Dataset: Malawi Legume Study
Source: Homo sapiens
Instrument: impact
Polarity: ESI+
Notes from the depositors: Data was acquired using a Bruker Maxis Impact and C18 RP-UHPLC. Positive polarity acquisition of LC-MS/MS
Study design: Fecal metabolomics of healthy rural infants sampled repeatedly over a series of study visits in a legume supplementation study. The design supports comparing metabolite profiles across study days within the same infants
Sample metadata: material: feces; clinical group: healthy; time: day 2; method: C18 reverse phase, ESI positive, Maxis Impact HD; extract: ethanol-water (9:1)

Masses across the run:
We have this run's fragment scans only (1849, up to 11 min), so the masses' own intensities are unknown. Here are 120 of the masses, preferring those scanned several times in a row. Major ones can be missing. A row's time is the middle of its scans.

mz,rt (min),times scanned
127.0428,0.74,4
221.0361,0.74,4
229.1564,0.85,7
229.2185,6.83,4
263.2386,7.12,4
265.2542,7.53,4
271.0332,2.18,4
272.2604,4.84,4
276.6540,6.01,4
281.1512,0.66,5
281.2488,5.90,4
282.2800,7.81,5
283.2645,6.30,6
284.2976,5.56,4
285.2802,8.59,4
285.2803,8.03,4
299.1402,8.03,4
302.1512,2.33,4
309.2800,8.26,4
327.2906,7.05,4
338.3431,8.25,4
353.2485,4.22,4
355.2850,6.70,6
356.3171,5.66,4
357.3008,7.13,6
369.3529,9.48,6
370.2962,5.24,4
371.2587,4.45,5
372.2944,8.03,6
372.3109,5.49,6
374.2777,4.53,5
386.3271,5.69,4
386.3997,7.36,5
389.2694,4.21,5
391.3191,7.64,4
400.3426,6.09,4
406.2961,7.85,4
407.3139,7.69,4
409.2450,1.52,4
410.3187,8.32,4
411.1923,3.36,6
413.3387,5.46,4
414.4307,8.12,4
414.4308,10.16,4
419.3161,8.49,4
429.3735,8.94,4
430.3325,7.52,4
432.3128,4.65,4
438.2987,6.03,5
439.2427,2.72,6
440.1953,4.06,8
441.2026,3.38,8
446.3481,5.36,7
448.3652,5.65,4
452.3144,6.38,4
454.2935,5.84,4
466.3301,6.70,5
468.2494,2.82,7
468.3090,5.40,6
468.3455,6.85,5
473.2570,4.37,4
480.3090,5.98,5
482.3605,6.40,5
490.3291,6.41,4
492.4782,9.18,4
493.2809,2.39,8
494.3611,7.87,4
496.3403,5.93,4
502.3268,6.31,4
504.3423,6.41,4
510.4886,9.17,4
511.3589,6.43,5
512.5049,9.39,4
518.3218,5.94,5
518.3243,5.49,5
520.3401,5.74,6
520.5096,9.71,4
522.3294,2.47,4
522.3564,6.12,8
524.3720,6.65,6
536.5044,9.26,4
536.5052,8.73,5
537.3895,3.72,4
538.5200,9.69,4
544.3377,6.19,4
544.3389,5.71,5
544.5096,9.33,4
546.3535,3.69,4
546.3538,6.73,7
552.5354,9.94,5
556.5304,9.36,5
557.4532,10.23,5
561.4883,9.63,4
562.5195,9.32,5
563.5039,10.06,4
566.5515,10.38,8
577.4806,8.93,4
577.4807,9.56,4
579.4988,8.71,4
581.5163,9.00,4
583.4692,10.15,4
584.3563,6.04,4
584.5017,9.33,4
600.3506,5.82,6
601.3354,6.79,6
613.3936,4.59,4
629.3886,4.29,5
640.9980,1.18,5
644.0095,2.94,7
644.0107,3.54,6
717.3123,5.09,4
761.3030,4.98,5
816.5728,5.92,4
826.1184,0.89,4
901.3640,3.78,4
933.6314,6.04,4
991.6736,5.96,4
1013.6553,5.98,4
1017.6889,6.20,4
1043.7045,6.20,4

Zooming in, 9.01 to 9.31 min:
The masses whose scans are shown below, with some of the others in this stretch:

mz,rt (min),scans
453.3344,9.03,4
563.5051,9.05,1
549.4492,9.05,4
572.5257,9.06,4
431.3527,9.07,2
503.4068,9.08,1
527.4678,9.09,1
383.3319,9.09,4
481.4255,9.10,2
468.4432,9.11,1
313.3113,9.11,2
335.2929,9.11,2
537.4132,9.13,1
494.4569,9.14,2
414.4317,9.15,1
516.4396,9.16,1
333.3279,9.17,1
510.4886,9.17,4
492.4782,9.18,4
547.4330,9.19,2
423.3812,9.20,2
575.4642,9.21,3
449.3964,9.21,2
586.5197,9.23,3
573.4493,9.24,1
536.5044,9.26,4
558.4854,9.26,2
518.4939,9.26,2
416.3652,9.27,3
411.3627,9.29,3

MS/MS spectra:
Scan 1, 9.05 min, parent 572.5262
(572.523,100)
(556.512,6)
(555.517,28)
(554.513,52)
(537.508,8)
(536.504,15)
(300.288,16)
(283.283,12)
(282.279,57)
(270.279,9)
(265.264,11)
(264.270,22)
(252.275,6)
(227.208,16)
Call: The ion is C34H70NO5+. This scan alone may not settle the call.
Peak assignments:
264.270 C18H34N+
270.279 C17H36NO+
282.279 C18H36NO+
536.504 C34H66NO3+ (loss of 2 H2O)
554.513 C34H68NO4+ (loss of H2O)
572.523 C34H70NO5+ (precursor)

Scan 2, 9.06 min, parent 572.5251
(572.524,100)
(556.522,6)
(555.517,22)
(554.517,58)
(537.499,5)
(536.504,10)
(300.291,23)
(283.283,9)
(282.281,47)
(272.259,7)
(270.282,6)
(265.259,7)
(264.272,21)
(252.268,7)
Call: Ion C34H70NO5+, likely [M+H]+ of C34H69NO5; structure open.
Peak assignments:
252.268 C17H34N+
264.272 C18H34N+
270.282 C17H36NO+
272.259 C16H34NO2+
282.281 C18H36NO+
300.291 C18H38NO2+
536.504 C34H66NO3+ (loss of 2 H2O)
554.517 C34H68NO4+ (loss of H2O)
572.524 C34H70NO5+ (precursor)

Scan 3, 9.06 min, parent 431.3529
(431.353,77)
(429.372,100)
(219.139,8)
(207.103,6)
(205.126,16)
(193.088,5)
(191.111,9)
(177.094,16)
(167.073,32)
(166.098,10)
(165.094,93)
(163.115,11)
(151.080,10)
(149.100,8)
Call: Ion formula probably C28H47O3+. This scan alone may not settle the call. Some main peaks are unassigned, so the spectrum may be mixed.

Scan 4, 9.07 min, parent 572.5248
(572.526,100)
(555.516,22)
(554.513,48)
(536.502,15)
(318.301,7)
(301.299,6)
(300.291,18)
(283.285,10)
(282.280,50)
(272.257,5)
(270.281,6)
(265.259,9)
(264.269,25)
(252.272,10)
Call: Ion C34H70NO5+, likely [M+H]+ of C34H69NO5; structure open.
Peak assignments:
252.272 C17H34N+
264.269 C18H34N+
270.281 C17H36NO+
282.280 C18H36NO+
300.291 C18H38NO2+
318.301 C18H40NO3+
536.502 C34H66NO3+ (loss of 2 H2O)
554.513 C34H68NO4+ (loss of H2O)
572.526 C34H70NO5+ (precursor)

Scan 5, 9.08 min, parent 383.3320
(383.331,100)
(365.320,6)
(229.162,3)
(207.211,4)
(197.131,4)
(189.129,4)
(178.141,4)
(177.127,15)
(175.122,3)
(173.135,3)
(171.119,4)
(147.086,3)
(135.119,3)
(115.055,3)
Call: Ion formula probably C27H43O+. Class: Steroids and steroid derivatives.
Peak assignments:
115.055 C9H7+
171.119 C13H15+
173.135 C13H17+
177.127 C12H17O+
189.129 C13H17O+
207.211 C15H27+
365.320 C27H41+ (loss of H2O)
383.331 C27H43O+ (precursor)
Ranked candidates:
0.09 alfacalcidol, C=C1C(=CC=C2CCCC3(C)C2CCC3C(C)CCCC(C)C)CC(O)CC1O as [M+H-H2O]+
0.06 CC(C)CCCC(C)C1CCC2C3C=CC4=CCCC(=O)C4(C)C3CCC12C as [M+H]+
0.04 CC(C)CCCC(C)C1CCC2C3=CCC4=CC(=O)CCC4(C)C3CCC21C as [M+H]+
0.81 something else

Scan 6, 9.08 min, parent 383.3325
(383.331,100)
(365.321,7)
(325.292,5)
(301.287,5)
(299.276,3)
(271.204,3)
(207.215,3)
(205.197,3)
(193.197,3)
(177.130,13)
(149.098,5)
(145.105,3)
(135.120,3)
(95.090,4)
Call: Ion formula probably C27H43O+.

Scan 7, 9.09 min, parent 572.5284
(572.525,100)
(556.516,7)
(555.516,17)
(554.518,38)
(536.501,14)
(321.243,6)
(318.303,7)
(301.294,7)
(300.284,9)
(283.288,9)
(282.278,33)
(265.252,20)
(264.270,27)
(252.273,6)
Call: Ion C34H70NO5+, likely [M+H]+ of C34H69NO5; structure open.
Peak assignments:
264.270 C18H34N+
265.252 C18H33O+
282.278 C18H36NO+
318.303 C18H40NO3+
554.518 C34H68NO4+ (loss of H2O)
572.525 C34H70NO5+ (precursor)

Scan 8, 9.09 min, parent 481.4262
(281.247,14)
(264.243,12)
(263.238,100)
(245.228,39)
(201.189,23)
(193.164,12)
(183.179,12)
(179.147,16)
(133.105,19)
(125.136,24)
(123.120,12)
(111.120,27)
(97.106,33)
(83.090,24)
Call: No annotation.

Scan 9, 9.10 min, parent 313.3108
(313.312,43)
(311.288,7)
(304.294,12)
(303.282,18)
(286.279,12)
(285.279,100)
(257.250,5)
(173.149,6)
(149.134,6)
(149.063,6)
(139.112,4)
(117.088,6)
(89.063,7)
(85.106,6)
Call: Ion C20H41O2+, likely [M+H]+ of C20H40O2; structure open. Class: Fatty Acyls.
Peak assignments:
139.112 C9H15O+
149.134 C11H17+
257.250 C16H33O2+ (loss of C4H8)
285.279 C18H37O2+ (loss of C2H4)
313.312 C20H41O2+ (precursor)
Ranked candidates for C20H40O2 [M+H]+:
0.47 ethyl stearate, CCCCCCCCCCCCCCCCCC(=O)OCC
0.53 something else

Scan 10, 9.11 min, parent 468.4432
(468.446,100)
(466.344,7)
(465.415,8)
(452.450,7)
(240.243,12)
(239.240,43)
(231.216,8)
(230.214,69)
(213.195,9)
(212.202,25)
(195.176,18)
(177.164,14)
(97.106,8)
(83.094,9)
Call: Ion formula probably C29H58NO3+.
Peak assignments:
177.164 C13H21+
195.176 C13H23O+
212.202 C13H26NO+
230.214 C13H28NO2+
239.240 C16H31O+
468.446 C29H58NO3+ (precursor)

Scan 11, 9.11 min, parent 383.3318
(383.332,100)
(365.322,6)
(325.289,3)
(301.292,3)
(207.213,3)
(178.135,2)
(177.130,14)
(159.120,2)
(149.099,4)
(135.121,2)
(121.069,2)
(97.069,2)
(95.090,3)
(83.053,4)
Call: Ion formula probably C27H43O+. This scan alone may not settle the call.

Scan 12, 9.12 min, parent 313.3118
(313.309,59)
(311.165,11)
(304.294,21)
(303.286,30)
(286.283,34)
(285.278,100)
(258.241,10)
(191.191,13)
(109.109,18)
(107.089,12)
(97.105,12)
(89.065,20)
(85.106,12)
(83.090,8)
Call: Ion C20H41O2+, likely [M+H]+ of C20H40O2; structure open. Some main peaks are unassigned, so the spectrum may be mixed.

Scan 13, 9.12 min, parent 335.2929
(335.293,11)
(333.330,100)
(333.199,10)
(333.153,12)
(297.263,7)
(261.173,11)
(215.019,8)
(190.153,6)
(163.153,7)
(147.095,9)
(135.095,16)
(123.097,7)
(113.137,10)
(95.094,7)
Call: Elutes with scan 9, and the two masses fit one molecule, C20H40O2, as [M+H]+ there and [M+Na]+ here. So this ion is probably C20H40NaO2+.

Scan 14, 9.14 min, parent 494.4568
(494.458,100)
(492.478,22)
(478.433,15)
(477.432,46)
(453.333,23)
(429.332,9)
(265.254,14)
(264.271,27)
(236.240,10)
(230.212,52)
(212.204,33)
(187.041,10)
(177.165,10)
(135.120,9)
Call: Level 4: C31H60NO3+.
Peak assignments:
177.165 C13H21+
212.204 C13H26NO+
230.212 C13H28NO2+
236.240 C16H30N+
264.271 C18H34N+
265.254 C18H33O+
477.432 C31H57O3+ (loss of NH3)
494.458 C31H60NO3+ (precursor)

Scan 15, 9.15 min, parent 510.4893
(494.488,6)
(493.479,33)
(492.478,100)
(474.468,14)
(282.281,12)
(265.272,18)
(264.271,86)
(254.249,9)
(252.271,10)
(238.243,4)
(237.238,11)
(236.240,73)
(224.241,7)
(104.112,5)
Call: Cer 32:1;O2, C32H63NO3, [M+H]+; ceramide by its class-specific fragments. Only the total of carbons and double bonds is known.
Peak assignments:
236.240 C16H30N+
252.271 C17H34N+
254.249 C16H32NO+
264.271 C18H34N+
282.281 C18H36NO+
474.468 C32H60NO+ (loss of 2 H2O)
492.478 C32H62NO2+ (loss of H2O)

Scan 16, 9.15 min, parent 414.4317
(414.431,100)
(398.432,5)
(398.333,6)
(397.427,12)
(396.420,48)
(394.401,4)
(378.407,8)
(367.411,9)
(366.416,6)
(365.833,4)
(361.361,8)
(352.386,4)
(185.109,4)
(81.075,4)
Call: Ion formula probably C26H56NO2+.
Peak assignments:
396.420 C26H54NO+ (loss of H2O)
414.431 C26H56NO2+ (precursor)

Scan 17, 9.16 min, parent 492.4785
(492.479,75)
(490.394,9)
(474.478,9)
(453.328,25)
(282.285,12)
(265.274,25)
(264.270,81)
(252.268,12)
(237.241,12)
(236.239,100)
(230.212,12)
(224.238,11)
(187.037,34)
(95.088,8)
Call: Appears at about the same time as scan 15, and the two masses fit one molecule, C32H63NO3, as [M+H]+ there and [M+H-H2O]+ here. That would make the ion C32H62NO2+.
Peak assignments:
224.238 C15H30N+
230.212 C13H28NO2+
236.239 C16H30N+
252.268 C17H34N+
264.270 C18H34N+
492.479 C32H62NO2+ (precursor)

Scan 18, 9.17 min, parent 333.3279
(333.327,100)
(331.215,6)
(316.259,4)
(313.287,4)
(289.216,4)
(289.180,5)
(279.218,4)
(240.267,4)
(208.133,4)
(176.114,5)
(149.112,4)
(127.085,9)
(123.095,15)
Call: The ion is C22H41N2+. This scan alone may not settle the call.

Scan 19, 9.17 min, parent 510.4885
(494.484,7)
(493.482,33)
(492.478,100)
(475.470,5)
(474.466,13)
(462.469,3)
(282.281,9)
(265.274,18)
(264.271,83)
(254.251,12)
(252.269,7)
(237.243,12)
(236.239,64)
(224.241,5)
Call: ceramide; Cer 32:1;O2; C32H63NO3; [M+H]+. Only the total of carbons and double bonds is known.
Peak assignments:
236.239 C16H30N+
252.269 C17H34N+
254.251 C16H32NO+
264.271 C18H34N+
282.281 C18H36NO+
474.466 C32H60NO+ (loss of 2 H2O)
492.478 C32H62NO2+ (loss of H2O)

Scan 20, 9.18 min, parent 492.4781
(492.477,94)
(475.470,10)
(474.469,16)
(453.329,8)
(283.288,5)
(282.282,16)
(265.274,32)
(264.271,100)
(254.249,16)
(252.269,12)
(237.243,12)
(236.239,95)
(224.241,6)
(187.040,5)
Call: Appears at about the same time as scan 15, and together they fit one molecule, C32H63NO3, as [M+H]+ there and [M+H-H2O]+ here. That would make the ion C32H62NO2+.
Peak assignments:
236.239 C16H30N+
252.269 C17H34N+
254.249 C16H32NO+
264.271 C18H34N+
282.282 C18H36NO+
474.469 C32H60NO+ (loss of H2O)
492.477 C32H62NO2+ (precursor)

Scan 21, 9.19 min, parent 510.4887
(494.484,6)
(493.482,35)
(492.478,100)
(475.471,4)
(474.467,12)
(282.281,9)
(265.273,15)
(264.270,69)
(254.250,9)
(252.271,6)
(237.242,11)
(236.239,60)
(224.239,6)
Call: Lipid: Cer 32:1;O2 (C32H63NO3, [M+H]+).
Peak assignments:
224.239 C15H30N+
236.239 C16H30N+
252.271 C17H34N+
254.250 C16H32NO+
264.270 C18H34N+
282.281 C18H36NO+
474.467 C32H60NO+ (loss of 2 H2O)
492.478 C32H62NO2+ (loss of H2O)

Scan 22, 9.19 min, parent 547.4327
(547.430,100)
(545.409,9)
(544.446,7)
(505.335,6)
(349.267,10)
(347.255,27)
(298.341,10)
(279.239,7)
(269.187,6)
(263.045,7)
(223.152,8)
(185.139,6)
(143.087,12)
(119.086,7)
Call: Unknown.

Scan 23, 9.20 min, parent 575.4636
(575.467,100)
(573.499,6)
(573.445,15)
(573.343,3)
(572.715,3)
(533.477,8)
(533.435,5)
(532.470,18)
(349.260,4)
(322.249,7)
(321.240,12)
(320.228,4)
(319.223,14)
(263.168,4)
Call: Ion formula probably C36H63O5+. This scan alone may not settle the call.

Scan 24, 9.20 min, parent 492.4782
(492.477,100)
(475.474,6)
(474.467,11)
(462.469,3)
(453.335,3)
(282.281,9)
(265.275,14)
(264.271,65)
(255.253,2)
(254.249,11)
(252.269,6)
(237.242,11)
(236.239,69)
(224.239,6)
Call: Appears at about the same time as scan 15, and the two masses fit one molecule, C32H63NO3, as [M+H]+ there and [M+H-H2O]+ here. That would make the ion C32H62NO2+.
Peak assignments:
224.239 C15H30N+
236.239 C16H30N+
252.269 C17H34N+
254.249 C16H32NO+
264.271 C18H34N+
282.281 C18H36NO+
462.469 C31H60NO+ (loss of CH2O)
474.467 C32H60NO+ (loss of H2O)
492.477 C32H62NO2+ (precursor)

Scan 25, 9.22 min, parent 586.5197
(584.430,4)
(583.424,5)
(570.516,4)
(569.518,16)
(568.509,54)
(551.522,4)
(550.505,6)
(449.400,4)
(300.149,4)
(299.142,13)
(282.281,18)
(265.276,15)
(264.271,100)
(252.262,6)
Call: A weak lead: Cer 38:5;O2, C38H67NO3, [M+H]+.
Peak assignments:
264.271 C18H34N+
282.281 C18H36NO+
449.400 C29H53O3+
550.505 C38H64NO+ (loss of 2 H2O)
568.509 C38H66NO2+ (loss of H2O)

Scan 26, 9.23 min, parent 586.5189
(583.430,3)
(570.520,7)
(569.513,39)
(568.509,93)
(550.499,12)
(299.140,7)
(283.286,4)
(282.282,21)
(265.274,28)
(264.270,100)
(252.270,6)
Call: A weak lead: Cer 38:5;O2, C38H67NO3, [M+H]+.
Peak assignments:
252.270 C17H34N+
264.270 C18H34N+
282.282 C18H36NO+
550.499 C38H64NO+ (loss of 2 H2O)
568.509 C38H66NO2+ (loss of H2O)

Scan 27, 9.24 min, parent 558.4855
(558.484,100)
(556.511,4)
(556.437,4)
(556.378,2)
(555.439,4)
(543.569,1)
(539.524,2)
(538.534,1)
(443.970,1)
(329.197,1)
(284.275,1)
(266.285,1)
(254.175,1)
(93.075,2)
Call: The ion is C34H65NNaO3+. This ion alone may not settle the call.

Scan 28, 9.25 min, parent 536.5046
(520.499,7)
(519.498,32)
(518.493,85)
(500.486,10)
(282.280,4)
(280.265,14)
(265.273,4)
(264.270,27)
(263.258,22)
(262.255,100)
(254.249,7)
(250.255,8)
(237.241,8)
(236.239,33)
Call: Ion C34H66NO3+, likely [M+H]+ of C34H65NO3; structure open. Class: Sphingolipids.
Peak assignments:
236.239 C16H30N+
250.255 C17H32N+
254.249 C16H32NO+
262.255 C18H32N+
264.270 C18H34N+
280.265 C18H34NO+
282.280 C18H36NO+
500.486 C34H62NO+ (loss of 2 H2O)
518.493 C34H64NO2+ (loss of H2O)

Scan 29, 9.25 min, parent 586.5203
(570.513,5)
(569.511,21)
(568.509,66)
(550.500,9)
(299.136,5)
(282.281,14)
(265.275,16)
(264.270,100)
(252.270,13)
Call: A weak lead: Cer 38:5;O2, C38H67NO3, [M+H]+.
Peak assignments:
252.270 C17H34N+
264.270 C18H34N+
282.281 C18H36NO+
550.500 C38H64NO+ (loss of 2 H2O)
568.509 C38H66NO2+ (loss of H2O)

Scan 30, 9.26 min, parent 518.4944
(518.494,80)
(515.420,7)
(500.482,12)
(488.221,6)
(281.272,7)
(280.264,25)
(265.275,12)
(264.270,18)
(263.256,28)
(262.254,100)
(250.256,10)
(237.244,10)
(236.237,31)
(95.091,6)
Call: Elutes with scan 28, and together they fit one molecule, C34H65NO3, as [M+H]+ there and [M+H-H2O]+ here. A weak lead: Cer 34:2;O2, C34H65NO3, [M+H-H2O]+.
Peak assignments:
236.237 C16H30N+
250.256 C17H32N+
262.254 C18H32N+
264.270 C18H34N+
280.264 C18H34NO+
500.482 C34H62NO+ (loss of H2O)
518.494 C34H64NO2+ (precursor)

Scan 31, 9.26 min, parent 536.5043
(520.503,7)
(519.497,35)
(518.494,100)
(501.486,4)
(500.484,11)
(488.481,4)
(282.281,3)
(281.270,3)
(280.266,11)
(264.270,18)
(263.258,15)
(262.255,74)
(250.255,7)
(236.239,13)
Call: Comes out with scan 30, and the two masses fit one molecule, C34H65NO3, as [M+H-H2O]+ there and [M+H]+ here. So this ion is probably C34H66NO3+.
Peak assignments:
236.239 C16H30N+
250.255 C17H32N+
262.255 C18H32N+
264.270 C18H34N+
280.266 C18H34NO+
500.484 C34H62NO+ (loss of 2 H2O)
518.494 C34H64NO2+ (loss of H2O)

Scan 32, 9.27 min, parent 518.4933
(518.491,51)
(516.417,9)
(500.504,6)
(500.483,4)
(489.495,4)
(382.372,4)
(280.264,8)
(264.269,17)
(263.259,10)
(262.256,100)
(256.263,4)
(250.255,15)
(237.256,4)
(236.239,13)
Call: Elutes with scan 28, and together they fit one molecule, C34H65NO3, as [M+H]+ there and [M+H-H2O]+ here. The ion is then C34H64NO2+.
Peak assignments:
236.239 C16H30N+
250.255 C17H32N+
256.263 C16H34NO+
262.256 C18H32N+
264.269 C18H34N+
280.264 C18H34NO+
500.483 C34H62NO+ (loss of H2O)
518.491 C34H64NO2+ (precursor)

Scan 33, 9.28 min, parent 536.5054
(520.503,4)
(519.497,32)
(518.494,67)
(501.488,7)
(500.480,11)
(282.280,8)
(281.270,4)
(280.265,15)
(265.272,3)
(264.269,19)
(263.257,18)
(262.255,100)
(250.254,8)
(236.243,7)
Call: Elutes with scan 30, and together they fit one molecule, C34H65NO3, as [M+H-H2O]+ there and [M+H]+ here. So this ion is probably C34H66NO3+.
Peak assignments:
250.254 C17H32N+
262.255 C18H32N+
264.269 C18H34N+
280.265 C18H34NO+
282.280 C18H36NO+
518.494 C34H64NO2+ (loss of H2O)

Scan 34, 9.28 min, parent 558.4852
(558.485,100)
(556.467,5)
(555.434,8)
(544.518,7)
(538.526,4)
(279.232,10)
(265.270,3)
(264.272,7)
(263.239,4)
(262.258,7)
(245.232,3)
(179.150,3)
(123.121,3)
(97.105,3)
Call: Comes out with scan 28, and the two masses fit one molecule, C34H65NO3, as [M+H]+ there and [M+Na]+ here. The ion is then C34H65NNaO3+.

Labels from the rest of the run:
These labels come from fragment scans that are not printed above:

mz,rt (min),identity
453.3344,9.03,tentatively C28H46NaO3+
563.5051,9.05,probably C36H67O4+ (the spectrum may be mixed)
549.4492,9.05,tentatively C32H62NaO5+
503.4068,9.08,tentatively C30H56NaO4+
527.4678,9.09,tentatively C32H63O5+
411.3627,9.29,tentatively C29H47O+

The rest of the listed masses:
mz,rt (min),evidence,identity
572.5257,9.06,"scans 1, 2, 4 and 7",probably C34H69NO5 [M+H]+
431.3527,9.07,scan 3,tentatively C28H47O3+ (the spectrum may be mixed)
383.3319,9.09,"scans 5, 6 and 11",tentatively C27H43O+
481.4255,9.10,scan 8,unknown
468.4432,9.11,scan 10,tentatively C29H58NO3+
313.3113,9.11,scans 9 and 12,probably C20H40O2 [M+H]+
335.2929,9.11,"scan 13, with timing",probably [M+Na]+ of the molecule that gives 313.3113 (C20H40O2)
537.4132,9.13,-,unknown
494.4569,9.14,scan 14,C31H60NO3+
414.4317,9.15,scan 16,tentatively C26H56NO2+
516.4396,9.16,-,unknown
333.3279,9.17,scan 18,probably C22H41N2+
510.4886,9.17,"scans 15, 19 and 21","Cer 32:1;O2, C32H63NO3 [M+H]+"
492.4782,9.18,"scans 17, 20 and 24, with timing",probably [M+H-H2O]+ of the molecule that gives 510.4886 (Cer 32:1;O2)
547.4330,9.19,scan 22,unknown
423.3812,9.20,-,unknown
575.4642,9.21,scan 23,tentatively C36H63O5+
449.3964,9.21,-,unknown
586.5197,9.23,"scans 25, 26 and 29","tentatively Cer 38:5;O2, C38H67NO3 [M+H]+"
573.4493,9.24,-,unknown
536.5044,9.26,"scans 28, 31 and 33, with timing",probably [M+H]+ of the molecule that gives 518.4939 (tentatively Cer 34:2;O2)
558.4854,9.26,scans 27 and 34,probably C34H65NNaO3+
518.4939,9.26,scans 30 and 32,"tentatively Cer 34:2;O2, C34H65NO3 [M+H-H2O]+"
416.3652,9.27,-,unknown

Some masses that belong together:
- At 9.11 min, 2 masses probably come from one molecule, C20H40O2: 313.3113 [M+H]+ and 335.2929 [M+Na]+.
- At 9.17 min, 2 masses probably come from one molecule, Cer 32:1;O2 (C32H63NO3): 510.4886 [M+H]+ and 492.4782 [M+H-H2O]+.
- At 9.26 min, 2 masses probably come from one molecule, tentatively Cer 34:2;O2 (C34H65NO3): 518.4939 [M+H-H2O]+ and 536.5044 [M+H]+.